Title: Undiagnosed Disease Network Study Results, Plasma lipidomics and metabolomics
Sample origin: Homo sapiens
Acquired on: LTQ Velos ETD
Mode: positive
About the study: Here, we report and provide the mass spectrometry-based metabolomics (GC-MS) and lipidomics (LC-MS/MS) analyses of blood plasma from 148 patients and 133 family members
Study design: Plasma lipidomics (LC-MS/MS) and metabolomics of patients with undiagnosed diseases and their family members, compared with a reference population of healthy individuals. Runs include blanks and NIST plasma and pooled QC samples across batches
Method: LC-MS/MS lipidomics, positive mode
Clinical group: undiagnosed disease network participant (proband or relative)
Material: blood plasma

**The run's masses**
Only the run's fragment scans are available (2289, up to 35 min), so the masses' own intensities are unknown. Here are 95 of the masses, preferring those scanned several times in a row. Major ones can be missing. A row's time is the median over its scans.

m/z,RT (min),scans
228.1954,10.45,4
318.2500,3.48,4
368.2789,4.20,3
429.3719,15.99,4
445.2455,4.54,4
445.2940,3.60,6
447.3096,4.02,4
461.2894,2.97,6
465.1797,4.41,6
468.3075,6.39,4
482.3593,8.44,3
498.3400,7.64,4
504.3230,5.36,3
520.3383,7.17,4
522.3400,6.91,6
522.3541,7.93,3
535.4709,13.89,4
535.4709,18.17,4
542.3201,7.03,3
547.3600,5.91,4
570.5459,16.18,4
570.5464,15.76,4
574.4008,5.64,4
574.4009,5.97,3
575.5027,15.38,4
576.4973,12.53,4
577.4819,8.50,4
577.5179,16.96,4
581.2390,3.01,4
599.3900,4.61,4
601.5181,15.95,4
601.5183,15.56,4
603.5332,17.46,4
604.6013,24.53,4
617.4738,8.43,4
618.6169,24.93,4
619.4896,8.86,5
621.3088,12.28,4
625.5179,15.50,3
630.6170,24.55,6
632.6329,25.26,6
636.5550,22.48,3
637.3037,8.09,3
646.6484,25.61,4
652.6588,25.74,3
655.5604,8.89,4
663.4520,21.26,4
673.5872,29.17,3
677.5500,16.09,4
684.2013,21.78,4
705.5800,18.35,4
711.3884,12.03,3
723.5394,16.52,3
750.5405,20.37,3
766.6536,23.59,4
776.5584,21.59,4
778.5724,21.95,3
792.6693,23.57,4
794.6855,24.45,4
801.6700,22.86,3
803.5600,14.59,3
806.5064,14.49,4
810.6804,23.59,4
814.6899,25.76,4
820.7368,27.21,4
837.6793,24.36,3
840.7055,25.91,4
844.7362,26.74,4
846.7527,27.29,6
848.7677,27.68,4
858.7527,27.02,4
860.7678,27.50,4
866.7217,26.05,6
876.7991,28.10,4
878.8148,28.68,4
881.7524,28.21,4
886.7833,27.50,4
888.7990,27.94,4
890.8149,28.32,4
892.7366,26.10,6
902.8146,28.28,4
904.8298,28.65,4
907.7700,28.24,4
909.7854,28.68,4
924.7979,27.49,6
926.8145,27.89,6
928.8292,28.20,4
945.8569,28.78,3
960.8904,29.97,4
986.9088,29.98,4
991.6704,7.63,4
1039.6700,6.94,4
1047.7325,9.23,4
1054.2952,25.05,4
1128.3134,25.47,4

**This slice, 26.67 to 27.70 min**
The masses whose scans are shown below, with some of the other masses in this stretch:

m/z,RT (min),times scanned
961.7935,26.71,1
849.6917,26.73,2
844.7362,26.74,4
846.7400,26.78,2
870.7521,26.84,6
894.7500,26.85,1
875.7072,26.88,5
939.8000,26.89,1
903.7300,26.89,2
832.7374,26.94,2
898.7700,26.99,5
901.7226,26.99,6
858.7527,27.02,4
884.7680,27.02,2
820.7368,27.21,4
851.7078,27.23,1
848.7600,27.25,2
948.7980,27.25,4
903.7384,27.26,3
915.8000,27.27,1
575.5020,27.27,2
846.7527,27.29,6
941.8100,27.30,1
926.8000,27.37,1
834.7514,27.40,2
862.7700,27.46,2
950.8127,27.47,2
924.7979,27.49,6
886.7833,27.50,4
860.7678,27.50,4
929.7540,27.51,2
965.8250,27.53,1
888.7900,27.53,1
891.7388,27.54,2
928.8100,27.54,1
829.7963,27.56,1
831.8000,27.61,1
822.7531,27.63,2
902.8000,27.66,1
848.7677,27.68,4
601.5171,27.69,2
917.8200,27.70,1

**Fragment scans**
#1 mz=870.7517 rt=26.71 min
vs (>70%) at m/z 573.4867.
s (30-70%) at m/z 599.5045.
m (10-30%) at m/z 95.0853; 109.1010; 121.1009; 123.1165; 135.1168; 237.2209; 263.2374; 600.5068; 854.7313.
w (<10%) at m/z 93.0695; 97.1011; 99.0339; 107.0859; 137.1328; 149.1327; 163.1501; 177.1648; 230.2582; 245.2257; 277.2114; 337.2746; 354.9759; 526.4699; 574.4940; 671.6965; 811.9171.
Level 3: TG 52:5 | C55H96O6 | [M+NH4]+. Only the total of carbons and double bonds is known.
Fragment ions:
  m/z 599.5045 C39H67O4+
  m/z 573.4867 C37H65O4+
  m/z 337.2746 C21H37O3+
  m/z 263.2374 C18H31O+
  m/z 245.2257 C18H29+
  m/z 237.2209 C16H29O+
  m/z 149.1327 C11H17+
  m/z 137.1328 C10H17+
  m/z 135.1168 C10H15+
  m/z 123.1165 C9H15+
  m/z 121.1009 C9H13+
  m/z 109.1010 C8H13+
  m/z 107.0859 C8H11+
  m/z 97.1011 C7H13+
  m/z 95.0853 C7H11+
  m/z 93.0695 C7H9+

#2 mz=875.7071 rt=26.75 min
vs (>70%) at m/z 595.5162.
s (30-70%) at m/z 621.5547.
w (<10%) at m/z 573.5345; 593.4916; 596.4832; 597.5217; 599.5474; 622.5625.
Elutes with scan 1, and the two masses fit one molecule, C55H96O6, as [M+NH4]+ there and [M+Na]+ here. The ion is then C55H96NaO6+.

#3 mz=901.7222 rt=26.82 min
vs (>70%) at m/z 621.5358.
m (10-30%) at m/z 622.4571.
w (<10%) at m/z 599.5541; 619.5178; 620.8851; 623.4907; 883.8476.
Best ion formula, uncertain: C57H98NaO6+.

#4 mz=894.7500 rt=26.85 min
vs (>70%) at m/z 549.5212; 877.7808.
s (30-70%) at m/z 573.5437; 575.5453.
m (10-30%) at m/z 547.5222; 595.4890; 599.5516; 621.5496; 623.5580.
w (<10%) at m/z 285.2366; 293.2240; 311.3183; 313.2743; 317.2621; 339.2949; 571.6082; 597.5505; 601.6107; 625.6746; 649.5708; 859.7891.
Best ion formula, uncertain: C57H100NO6+.

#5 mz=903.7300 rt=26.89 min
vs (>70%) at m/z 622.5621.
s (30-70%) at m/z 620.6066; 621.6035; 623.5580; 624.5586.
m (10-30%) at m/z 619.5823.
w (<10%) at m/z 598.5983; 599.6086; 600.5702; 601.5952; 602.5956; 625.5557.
Ion formula C57H98NaO6+; adduct and structure open. The selected precursor is its M+2 isotope peak.

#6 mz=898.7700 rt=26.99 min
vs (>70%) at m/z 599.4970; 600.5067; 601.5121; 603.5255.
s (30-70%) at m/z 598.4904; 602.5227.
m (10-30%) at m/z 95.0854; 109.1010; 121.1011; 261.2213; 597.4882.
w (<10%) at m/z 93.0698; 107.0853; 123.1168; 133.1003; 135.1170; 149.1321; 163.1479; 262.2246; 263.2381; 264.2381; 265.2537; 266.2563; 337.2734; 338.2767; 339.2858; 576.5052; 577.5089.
Small ions: 163.1479 C12H19+, 149.1321 C11H17+, 135.1170 C10H15+, 123.1168 C9H15+, 121.1011 C9H13+, 109.1010 C8H13+, 107.0853 C8H11+, 95.0854 C7H11+, 93.0698 C7H9+.

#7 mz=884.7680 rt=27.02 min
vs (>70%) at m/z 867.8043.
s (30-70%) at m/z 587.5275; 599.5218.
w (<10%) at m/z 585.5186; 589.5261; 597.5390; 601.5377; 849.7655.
Ion formula C56H102NO6+; adduct and structure open. Much of the strong signal is not assigned to this ion.

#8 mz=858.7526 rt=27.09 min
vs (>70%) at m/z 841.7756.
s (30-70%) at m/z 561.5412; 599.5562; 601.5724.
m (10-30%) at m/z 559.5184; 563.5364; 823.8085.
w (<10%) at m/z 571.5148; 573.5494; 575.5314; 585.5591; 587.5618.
Ion formula C54H100NO6+; adduct and structure open. A better scan would help confirm this.

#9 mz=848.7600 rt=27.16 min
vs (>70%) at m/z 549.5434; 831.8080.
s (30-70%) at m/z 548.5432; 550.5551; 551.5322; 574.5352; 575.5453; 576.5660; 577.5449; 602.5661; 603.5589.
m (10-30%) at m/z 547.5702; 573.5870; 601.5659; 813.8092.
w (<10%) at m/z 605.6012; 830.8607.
Best ion formula, uncertain: C53H100NO6+. The selected precursor is its M+2 isotope peak.

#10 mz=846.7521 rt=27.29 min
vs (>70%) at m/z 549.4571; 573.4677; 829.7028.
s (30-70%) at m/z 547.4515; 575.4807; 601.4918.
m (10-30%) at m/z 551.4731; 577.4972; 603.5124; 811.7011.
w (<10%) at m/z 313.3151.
Best ion formula, uncertain: C53H100NO6+. Much of the strong signal is not assigned to this ion.

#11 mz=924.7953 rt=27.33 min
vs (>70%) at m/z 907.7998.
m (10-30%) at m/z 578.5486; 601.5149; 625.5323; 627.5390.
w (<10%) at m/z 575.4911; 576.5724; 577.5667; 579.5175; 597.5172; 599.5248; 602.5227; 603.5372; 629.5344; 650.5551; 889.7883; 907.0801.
Best ion formula, uncertain: C59H106NO6+. A better scan would help confirm this. (p = 0.89).
Fragment ions:
  m/z 907.7998 C59H105NO5+•
  m/z 599.5248 C36H71O6+
  m/z 578.5486 C37H72NO3+
  m/z 576.5724 C38H74NO2+

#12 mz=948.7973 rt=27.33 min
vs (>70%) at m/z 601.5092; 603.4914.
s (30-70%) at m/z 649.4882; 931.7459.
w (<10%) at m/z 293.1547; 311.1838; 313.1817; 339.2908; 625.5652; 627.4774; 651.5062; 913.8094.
Best ion formula, uncertain: C61H106NO6+.

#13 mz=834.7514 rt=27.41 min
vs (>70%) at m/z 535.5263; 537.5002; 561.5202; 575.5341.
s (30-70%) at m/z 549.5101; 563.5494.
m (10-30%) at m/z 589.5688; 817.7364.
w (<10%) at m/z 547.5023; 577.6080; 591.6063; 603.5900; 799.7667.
Ion formula C52H100NO6+; adduct and structure open. A better scan would help confirm this.

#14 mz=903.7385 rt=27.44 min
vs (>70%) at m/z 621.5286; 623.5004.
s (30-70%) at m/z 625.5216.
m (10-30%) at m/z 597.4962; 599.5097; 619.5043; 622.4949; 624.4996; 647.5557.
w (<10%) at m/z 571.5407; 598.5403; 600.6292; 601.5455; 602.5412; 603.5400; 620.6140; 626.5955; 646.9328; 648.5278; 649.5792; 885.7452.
Ion formula C57H100NaO6+; adduct and structure open. A better scan would help confirm this.

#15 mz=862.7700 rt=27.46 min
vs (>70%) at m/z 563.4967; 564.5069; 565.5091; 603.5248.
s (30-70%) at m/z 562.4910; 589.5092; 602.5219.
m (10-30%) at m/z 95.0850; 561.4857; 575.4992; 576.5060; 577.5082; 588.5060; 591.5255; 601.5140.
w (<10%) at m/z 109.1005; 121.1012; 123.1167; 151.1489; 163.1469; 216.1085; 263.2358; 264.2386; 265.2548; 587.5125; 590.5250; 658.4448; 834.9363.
Small ions: 123.1167 C9H15+, 121.1012 C9H13+, 109.1005 C8H13+, 95.0850 C7H11+.

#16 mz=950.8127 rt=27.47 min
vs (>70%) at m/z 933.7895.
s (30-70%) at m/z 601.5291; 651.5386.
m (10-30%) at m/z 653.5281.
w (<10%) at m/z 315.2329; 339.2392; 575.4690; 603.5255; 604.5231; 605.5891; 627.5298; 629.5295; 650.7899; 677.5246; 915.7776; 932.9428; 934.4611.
Best ion formula, uncertain: C61H108NO6+. A better scan would help confirm this. (p = 0.78).
Fragment ions:
  m/z 933.7895 C61H105O6+ (loss of NH3)
  m/z 915.7776 C61H103O5+ (loss of H2O + NH3)

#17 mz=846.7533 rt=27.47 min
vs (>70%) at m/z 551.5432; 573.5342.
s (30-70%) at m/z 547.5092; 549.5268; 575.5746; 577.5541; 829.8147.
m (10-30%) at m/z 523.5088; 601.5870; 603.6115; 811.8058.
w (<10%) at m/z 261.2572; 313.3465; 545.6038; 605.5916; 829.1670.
Best ion formula, uncertain: C53H100NO6+. (p = 0.80).
Fragment ions:
  m/z 577.5541 C38H73O3+
  m/z 575.5746 C39H75O2+
  m/z 551.5432 C39H69N+•
  m/z 547.5092 C36H67O3+
  m/z 523.5088 C34H67O3+
  m/z 313.3465 C21H45O+
  m/z 261.2572 C19H33+

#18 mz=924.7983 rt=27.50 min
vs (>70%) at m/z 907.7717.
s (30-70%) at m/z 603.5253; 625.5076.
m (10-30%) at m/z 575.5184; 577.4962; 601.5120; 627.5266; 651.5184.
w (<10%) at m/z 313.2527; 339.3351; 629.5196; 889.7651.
Ion formula C59H106NO6+; adduct and structure open. A better scan would help confirm this. (p = 0.98).
Fragment ions:
  m/z 907.7717 C59H103O6+ (loss of NH3)
  m/z 889.7651 C59H101O5+ (loss of H2O + NH3)
  m/z 625.5076 C40H67NO4+•
  m/z 577.4962 C40H65O2+
  m/z 575.5184 C41H67O+
  m/z 313.2527 C22H33O+

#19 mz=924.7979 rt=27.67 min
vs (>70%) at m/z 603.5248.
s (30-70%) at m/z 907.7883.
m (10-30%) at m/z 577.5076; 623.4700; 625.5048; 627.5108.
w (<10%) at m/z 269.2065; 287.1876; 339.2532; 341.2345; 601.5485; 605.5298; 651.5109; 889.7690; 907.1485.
Ion formula C59H106NO6+; adduct and structure open.

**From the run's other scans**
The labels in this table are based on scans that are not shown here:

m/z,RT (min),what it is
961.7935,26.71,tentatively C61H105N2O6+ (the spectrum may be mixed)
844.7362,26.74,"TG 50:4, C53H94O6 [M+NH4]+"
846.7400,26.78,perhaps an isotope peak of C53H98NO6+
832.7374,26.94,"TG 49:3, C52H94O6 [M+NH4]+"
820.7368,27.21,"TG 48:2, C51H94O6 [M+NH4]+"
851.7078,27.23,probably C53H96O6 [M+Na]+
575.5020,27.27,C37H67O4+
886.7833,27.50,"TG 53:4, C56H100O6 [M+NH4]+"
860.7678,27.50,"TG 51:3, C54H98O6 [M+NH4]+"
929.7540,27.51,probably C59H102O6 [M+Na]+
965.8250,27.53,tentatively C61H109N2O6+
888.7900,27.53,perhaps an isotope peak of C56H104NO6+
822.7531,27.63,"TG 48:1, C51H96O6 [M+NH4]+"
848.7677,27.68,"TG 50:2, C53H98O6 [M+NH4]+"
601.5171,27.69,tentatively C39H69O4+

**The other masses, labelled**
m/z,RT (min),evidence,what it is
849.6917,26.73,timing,probably [M+Na]+ of the molecule that gives 844.7362 (TG 50:4)
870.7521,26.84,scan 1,"TG 52:5, C55H96O6 [M+NH4]+"
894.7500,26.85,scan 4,tentatively C57H100NO6+
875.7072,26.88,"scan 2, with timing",probably [M+Na]+ of the molecule that gives 870.7521 (TG 52:5)
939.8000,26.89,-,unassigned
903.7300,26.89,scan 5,perhaps an isotope peak of C57H98NaO6+
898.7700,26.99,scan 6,unassigned
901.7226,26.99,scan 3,tentatively C57H98NaO6+
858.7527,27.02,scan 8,probably C54H100NO6+
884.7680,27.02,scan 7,probably C56H102NO6+ (the spectrum may be mixed)
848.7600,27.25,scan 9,perhaps an isotope peak of C53H100NO6+
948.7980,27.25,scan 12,tentatively C61H106NO6+
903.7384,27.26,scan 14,probably C57H100NaO6+
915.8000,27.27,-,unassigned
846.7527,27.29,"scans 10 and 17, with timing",probably [M+NH4]+ of the molecule that gives 851.7078 (C53H96O6)
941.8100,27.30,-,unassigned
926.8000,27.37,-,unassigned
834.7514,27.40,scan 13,probably C52H100NO6+
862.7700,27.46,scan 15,unassigned
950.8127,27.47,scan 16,tentatively C61H108NO6+
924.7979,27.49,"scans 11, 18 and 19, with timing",probably [M+NH4]+ of the molecule that gives 929.7540 (C59H102O6)
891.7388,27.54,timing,probably [M+Na]+ of the molecule that gives 886.7833 (TG 53:4)
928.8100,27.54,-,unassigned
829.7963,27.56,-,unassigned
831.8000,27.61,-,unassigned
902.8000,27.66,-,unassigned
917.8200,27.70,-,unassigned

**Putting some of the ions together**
- At 26.74 min, 2 masses probably come from one molecule, TG 50:4 (C53H94O6): 844.7362 [M+NH4]+ and 849.6917 [M+Na]+.
- At 26.84 min, 2 masses probably come from one molecule, TG 52:5 (C55H96O6): 870.7521 [M+NH4]+ and 875.7072 [M+Na]+.
- At 27.23 min, 2 masses probably come from one molecule, C53H96O6: 851.7078 [M+Na]+ and 846.7527 [M+NH4]+.
- At 27.50 min, 2 masses probably come from one molecule, TG 53:4 (C56H100O6): 886.7833 [M+NH4]+ and 891.7388 [M+Na]+.
- At 27.51 min, 2 masses probably come from one molecule, C59H102O6: 929.7540 [M+Na]+ and 924.7979 [M+NH4]+.